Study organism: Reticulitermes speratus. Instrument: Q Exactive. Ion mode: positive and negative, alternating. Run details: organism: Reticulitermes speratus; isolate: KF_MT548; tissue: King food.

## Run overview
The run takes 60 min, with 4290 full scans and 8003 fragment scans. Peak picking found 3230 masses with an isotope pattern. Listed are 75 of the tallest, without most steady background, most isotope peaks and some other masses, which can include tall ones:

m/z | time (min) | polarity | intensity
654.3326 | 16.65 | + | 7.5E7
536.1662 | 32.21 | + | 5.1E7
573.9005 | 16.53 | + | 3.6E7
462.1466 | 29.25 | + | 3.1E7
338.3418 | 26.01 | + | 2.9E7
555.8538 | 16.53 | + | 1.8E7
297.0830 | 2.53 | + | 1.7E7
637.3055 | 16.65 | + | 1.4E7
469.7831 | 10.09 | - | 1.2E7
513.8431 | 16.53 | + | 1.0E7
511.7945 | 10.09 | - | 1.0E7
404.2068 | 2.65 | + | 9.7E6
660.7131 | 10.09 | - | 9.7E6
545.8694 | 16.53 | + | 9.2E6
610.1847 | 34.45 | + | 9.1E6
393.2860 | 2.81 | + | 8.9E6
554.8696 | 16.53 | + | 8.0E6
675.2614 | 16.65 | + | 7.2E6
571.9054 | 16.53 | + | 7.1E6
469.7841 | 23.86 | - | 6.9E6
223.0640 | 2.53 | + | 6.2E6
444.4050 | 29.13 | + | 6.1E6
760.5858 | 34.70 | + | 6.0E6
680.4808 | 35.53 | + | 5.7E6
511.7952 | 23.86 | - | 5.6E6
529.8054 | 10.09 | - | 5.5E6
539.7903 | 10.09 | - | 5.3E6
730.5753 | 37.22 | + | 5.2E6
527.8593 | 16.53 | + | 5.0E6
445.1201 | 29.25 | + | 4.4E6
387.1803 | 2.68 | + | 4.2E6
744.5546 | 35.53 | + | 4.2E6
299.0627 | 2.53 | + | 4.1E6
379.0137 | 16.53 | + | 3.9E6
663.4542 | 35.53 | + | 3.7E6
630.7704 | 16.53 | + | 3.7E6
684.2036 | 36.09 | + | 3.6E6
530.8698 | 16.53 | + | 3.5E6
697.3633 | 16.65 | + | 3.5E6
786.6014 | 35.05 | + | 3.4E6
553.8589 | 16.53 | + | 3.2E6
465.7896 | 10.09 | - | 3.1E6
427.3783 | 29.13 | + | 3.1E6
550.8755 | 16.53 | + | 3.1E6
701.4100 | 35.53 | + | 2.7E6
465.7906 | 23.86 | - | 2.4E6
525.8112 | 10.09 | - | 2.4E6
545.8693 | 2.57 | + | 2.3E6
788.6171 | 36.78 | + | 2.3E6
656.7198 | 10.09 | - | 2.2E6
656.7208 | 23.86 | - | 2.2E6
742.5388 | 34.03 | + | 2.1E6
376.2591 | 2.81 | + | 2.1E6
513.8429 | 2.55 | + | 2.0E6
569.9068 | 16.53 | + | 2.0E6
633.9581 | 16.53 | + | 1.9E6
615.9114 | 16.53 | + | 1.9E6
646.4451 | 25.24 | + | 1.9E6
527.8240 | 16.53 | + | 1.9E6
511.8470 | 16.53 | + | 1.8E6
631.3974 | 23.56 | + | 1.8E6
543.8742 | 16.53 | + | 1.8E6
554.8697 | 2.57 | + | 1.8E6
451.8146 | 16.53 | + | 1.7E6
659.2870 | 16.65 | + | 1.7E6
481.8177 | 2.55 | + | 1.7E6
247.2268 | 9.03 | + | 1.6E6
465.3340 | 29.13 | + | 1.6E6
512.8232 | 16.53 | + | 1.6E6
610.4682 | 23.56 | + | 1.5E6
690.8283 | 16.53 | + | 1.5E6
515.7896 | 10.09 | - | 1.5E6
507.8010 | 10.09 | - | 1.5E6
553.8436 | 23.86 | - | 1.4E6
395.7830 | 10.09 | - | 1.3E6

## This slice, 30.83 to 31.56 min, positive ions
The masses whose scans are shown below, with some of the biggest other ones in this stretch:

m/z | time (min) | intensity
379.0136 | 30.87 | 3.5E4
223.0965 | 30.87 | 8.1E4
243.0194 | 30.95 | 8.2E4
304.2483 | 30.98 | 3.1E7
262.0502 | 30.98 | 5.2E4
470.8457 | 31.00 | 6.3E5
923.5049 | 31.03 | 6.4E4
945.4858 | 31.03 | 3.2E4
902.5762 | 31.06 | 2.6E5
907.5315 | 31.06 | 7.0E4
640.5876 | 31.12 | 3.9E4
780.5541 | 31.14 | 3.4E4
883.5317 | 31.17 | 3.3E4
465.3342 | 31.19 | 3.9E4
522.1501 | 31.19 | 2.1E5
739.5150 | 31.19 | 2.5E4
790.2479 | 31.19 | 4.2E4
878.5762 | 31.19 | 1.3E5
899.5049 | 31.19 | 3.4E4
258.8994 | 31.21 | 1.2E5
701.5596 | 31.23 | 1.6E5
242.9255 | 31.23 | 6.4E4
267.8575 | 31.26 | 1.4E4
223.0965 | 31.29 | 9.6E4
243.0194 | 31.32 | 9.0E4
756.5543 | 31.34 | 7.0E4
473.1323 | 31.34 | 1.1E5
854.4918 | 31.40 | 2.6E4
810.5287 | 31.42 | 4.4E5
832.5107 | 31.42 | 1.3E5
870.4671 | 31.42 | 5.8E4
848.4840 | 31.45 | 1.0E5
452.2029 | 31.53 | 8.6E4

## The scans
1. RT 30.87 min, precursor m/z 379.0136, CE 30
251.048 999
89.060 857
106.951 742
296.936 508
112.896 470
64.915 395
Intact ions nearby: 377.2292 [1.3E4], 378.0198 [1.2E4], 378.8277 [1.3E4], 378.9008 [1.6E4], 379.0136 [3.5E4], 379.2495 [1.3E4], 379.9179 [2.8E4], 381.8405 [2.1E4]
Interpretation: Likely inorganic or metal-containing ion. A better scan would help confirm this. Confidence 0.78. The spectrum may be mixed.

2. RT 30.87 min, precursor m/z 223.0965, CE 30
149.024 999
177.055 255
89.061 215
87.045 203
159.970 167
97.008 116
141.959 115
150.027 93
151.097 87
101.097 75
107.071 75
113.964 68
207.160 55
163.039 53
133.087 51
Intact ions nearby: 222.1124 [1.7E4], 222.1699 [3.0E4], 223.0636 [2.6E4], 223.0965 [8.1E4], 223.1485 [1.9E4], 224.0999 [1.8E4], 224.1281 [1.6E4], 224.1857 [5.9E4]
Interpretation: [M+H]+ of C12H14O4, probably Diethyl phthalate, CCOC(=O)c1ccccc1C(=O)OCC. Confidence 0.85. Class: Benzene and substituted derivatives.
Peaks:
87.045 = C4H7O2+ loss of C8H8O2
89.061 = C4H9O2+ loss of C8H6O2
107.071 = C4H11O3+ loss of C8H4O
149.024 = C8H5O3+ loss of C4H10O
163.039 = C9H7O3+ loss of C3H8O
177.055 = C10H9O3+ loss of C2H6O
Chance of each structure for C12H14O4 [M+H]+:
Diethyl phthalate, CCOC(=O)c1ccccc1C(=O)OCC 85%
not listed 15%

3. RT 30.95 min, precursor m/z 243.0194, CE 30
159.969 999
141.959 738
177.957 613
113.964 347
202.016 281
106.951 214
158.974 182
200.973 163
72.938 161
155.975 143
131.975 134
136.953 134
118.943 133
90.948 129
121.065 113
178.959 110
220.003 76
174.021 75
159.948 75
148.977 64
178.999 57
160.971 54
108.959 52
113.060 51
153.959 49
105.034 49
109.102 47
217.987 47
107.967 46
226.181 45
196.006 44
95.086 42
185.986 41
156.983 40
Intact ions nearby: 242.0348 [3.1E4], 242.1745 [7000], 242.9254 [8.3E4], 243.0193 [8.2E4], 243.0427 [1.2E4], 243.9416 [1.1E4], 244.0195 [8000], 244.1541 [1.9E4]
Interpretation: Likely inorganic or metal-containing ion. Confidence 0.80. The spectrum may be mixed.

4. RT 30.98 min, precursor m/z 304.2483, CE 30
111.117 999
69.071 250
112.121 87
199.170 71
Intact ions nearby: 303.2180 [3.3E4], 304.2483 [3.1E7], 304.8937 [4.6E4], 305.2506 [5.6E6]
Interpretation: [M+NH4]+ of C16H30O4, probably 2,2,4-Trimethyl-1,3-pentadienol diisobutyrate, CC(C)C(=O)OCC(C)(C)C(OC(=O)C(C)C)C(C)C. Confidence 0.87. Class: Carboxylic acids and derivatives.
Peaks:
69.071 = C5H9+
111.117 = C8H15+ loss of C8H19NO4
199.170 = C12H23O2+ loss of C4H11NO2
Chance of each structure for C16H30O4 [M+NH4]+:
2,2,4-Trimethyl-1,3-pentadienol diisobutyrate, CC(C)C(=O)OCC(C)(C)C(OC(=O)C(C)C)C(C)C 87%
(3-butanoyloxy-2,2,4-trimethylpentyl) butanoate, CCCC(=O)OCC(C)(C)C(OC(=O)CCC)C(C)C 4%
not listed 9%

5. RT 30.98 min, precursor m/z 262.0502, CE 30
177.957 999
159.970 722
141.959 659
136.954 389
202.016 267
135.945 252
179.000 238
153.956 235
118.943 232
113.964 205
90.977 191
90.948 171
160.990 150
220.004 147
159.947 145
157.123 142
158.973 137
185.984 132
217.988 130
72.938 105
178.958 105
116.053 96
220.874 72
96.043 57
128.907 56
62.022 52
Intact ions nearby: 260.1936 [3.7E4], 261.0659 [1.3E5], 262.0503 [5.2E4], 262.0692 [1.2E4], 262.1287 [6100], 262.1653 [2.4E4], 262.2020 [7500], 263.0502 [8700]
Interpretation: Likely inorganic or metal-containing ion. Confidence 0.80. The spectrum may be mixed.

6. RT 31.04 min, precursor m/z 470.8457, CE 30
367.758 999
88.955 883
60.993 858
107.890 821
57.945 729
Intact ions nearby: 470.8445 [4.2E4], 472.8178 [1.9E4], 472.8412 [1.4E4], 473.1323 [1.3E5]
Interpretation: Likely inorganic or metal-containing ion. Confidence 0.65.

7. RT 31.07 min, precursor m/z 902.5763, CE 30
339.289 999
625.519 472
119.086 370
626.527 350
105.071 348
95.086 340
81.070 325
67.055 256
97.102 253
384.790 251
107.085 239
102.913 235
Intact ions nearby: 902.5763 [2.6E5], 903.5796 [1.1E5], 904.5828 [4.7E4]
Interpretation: Tentative composition C47H85NO13P+. Confidence 0.71.
Peaks:
67.055 = C5H7+
81.070 = C6H9+
95.086 = C7H11+
97.102 = C7H13+
105.071 = C8H9+
107.085 = C8H11+
119.086 = C9H11+
339.289 = C21H39O3+
626.527 = C37H73NO4P+

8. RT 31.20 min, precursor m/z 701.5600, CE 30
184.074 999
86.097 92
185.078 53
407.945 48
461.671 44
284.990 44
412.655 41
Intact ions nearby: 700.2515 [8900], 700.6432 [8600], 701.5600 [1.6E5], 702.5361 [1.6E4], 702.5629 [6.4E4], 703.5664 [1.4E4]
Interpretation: [M+H]+ of SM 34:2;O2, C39H77N2O6P (rule-based lipid annotation).
Peaks:
86.097 = C5H12N+
184.074 = C5H15NO4P+

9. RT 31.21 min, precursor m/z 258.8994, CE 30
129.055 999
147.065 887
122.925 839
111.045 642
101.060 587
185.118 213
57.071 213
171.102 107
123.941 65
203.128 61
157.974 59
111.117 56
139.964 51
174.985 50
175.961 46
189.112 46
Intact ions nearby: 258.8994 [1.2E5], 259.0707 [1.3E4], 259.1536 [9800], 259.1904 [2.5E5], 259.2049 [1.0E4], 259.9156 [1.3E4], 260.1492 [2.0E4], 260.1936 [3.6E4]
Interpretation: No confident match or formula. The spectrum may be mixed.

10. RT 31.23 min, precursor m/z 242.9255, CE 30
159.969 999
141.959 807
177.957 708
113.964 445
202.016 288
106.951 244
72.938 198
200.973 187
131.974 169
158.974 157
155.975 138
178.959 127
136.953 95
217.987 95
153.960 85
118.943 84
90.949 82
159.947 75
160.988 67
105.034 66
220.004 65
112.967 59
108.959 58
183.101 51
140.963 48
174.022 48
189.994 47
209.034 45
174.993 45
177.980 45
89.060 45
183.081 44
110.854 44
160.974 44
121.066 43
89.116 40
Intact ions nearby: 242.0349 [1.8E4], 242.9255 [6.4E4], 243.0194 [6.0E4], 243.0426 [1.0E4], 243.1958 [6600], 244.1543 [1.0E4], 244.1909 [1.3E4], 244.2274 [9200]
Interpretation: Likely inorganic or metal-containing ion. Confidence 0.80. The spectrum may be mixed.

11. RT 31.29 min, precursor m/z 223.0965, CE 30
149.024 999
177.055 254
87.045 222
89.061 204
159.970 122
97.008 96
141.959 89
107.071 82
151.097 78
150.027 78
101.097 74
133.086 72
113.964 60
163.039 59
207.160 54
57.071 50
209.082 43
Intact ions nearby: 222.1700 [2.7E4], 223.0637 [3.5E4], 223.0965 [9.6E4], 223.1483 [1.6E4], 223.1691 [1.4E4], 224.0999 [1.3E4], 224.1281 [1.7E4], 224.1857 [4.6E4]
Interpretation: [M+H]+ of C12H14O4, probably Diethyl phthalate, CCOC(=O)c1ccccc1C(=O)OCC. Confidence 0.85. Class: Benzene and substituted derivatives.
Peaks:
57.071 = C4H9+ loss of C8H6O4
87.045 = C4H7O2+ loss of C8H8O2
89.061 = C4H9O2+ loss of C8H6O2
107.071 = C4H11O3+ loss of C8H4O
149.024 = C8H5O3+ loss of C4H10O
163.039 = C9H7O3+ loss of C3H8O
177.055 = C10H9O3+ loss of C2H6O
209.082 = C11H13O4+ loss of CH2
Chance of each structure for C12H14O4 [M+H]+:
Diethyl phthalate, CCOC(=O)c1ccccc1C(=O)OCC 85%
not listed 15%

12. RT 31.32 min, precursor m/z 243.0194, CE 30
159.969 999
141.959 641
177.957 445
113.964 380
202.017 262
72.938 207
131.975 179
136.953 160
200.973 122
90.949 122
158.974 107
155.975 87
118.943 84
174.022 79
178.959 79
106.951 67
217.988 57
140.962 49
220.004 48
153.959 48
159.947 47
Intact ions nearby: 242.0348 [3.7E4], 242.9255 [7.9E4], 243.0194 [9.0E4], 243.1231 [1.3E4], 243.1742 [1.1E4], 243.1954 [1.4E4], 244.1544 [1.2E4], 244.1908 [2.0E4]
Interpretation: Likely inorganic or metal-containing ion. Confidence 0.80. The spectrum may be mixed.

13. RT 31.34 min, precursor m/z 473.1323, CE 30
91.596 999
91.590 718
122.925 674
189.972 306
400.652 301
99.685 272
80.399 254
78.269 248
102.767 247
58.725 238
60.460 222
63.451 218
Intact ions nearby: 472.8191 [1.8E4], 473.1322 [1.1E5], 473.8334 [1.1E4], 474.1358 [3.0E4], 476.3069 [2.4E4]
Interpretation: Tentative composition C21H26KN2O8+. Another ion of the same compound would help confirm this. Much of the strong signal is not assigned to this ion.

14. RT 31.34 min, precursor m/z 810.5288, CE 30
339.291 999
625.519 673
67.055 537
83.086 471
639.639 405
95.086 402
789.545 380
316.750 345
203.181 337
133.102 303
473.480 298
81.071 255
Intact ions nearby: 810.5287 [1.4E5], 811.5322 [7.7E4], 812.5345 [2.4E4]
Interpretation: [M+H]+ of PS 38:5, C44H76NO10P (rule-based lipid annotation).
Peaks:
67.055 = C5H7+
81.071 = C6H9+
83.086 = C6H11+
95.086 = C7H11+
133.102 = C10H13+
339.291 = C21H39O3+

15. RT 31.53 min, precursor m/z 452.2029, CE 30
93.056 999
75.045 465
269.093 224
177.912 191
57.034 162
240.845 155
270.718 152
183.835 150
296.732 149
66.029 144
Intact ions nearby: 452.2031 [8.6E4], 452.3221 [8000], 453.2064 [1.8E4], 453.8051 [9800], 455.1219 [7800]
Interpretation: C21H30N3O8+; most likely C21H26N2O8 as [M+NH4]+. No structure assigned. Confidence 0.88. Class: Benzene and substituted derivatives. A better scan would help confirm this.
Peaks:
57.034 = C3H5O+
75.045 = C3H7O2+
93.056 = C3H9O3+
Chance of each structure for C21H26N2O8 [M+NH4]+:
O=C(Nc1ccc(Cc2ccc(NC(=O)OCC(O)CO)cc2)cc1)OCC(O)CO (in silico) 17%
O=C(Nc1ccc(Cc2ccc(NC(=O)OC(CO)CO)cc2)cc1)OC(CO)CO 5%
not listed 78%

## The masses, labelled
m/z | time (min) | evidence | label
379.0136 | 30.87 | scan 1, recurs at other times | probably an inorganic or metal-containing ion (perhaps background, or a peak's tail)
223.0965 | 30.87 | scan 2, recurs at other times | likely Diethyl phthalate, C12H14O4 [M+H]+, usually a lab contaminant (perhaps background, or a peak's tail)
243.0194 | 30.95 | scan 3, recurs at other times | probably an inorganic or metal-containing ion (perhaps background, or a peak's tail)
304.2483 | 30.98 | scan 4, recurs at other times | likely 2,2,4-Trimethyl-1,3-pentadienol diisobutyrate, C16H30O4 [M+NH4]+, usually a lab contaminant (perhaps background, or a peak's tail)
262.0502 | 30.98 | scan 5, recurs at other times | probably an inorganic or metal-containing ion (perhaps background, or a peak's tail)
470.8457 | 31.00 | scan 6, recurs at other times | probably an inorganic or metal-containing ion (perhaps background, or a peak's tail)
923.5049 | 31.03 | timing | probably [M+K]+ of the molecule that gives 902.5762 (tentatively C47H81O13P)
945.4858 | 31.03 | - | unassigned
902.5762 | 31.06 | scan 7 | tentatively C47H85NO13P+, which with 907.5315 and 923.5049 fits [M+NH4]+ of C47H81O13P
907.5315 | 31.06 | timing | probably [M+Na]+ of the molecule that gives 902.5762 (tentatively C47H81O13P)
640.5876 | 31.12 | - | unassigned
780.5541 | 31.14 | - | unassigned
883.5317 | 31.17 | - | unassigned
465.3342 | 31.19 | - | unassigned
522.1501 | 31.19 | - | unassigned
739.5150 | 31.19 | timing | probably [M+K]+ of the molecule that gives 701.5596 (SM 34:2;O2)
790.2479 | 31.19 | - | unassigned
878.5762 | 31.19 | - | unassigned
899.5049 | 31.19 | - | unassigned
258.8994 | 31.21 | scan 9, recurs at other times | unassigned (perhaps background, or a peak's tail)
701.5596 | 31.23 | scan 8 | SM 34:2;O2, C39H77N2O6P [M+H]+
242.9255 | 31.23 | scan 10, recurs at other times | probably an inorganic or metal-containing ion (perhaps background, or a peak's tail)
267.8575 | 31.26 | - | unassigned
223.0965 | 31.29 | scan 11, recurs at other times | likely Diethyl phthalate, C12H14O4 [M+H]+, usually a lab contaminant (perhaps background, or a peak's tail)
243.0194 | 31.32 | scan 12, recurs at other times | probably an inorganic or metal-containing ion (perhaps background, or a peak's tail)
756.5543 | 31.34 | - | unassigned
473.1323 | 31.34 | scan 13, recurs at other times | tentatively C21H26KN2O8+ (the spectrum may be mixed) (perhaps background, or a peak's tail)
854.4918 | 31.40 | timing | probably [M+2Na-H]+ of the molecule that gives 810.5287 (PS 38:5)
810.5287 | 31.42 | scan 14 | PS 38:5, C44H76NO10P [M+H]+
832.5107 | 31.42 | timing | probably [M+Na]+ of the molecule that gives 810.5287 (PS 38:5)
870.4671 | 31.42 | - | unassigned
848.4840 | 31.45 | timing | probably [M+K]+ of the molecule that gives 810.5287 (PS 38:5)
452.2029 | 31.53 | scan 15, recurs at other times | probably C21H26N2O8 [M+NH4]+ (perhaps background, or a peak's tail)

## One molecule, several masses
- At 31.06 min, 3 masses probably come from one molecule, C47H81O13P: 902.5762 [M+NH4]+, 907.5315 [M+Na]+ and 923.5049 [M+K]+.
- At 31.23 min, 2 masses probably come from one molecule, SM 34:2;O2 (C39H77N2O6P): 701.5596 [M+H]+ and 739.5150 [M+K]+.
- At 31.42 min, 4 masses probably come from one molecule, PS 38:5 (C44H76NO10P): 810.5287 [M+H]+, 832.5107 [M+Na]+, 848.4840 [M+K]+ and 854.4918 [M+2Na-H]+.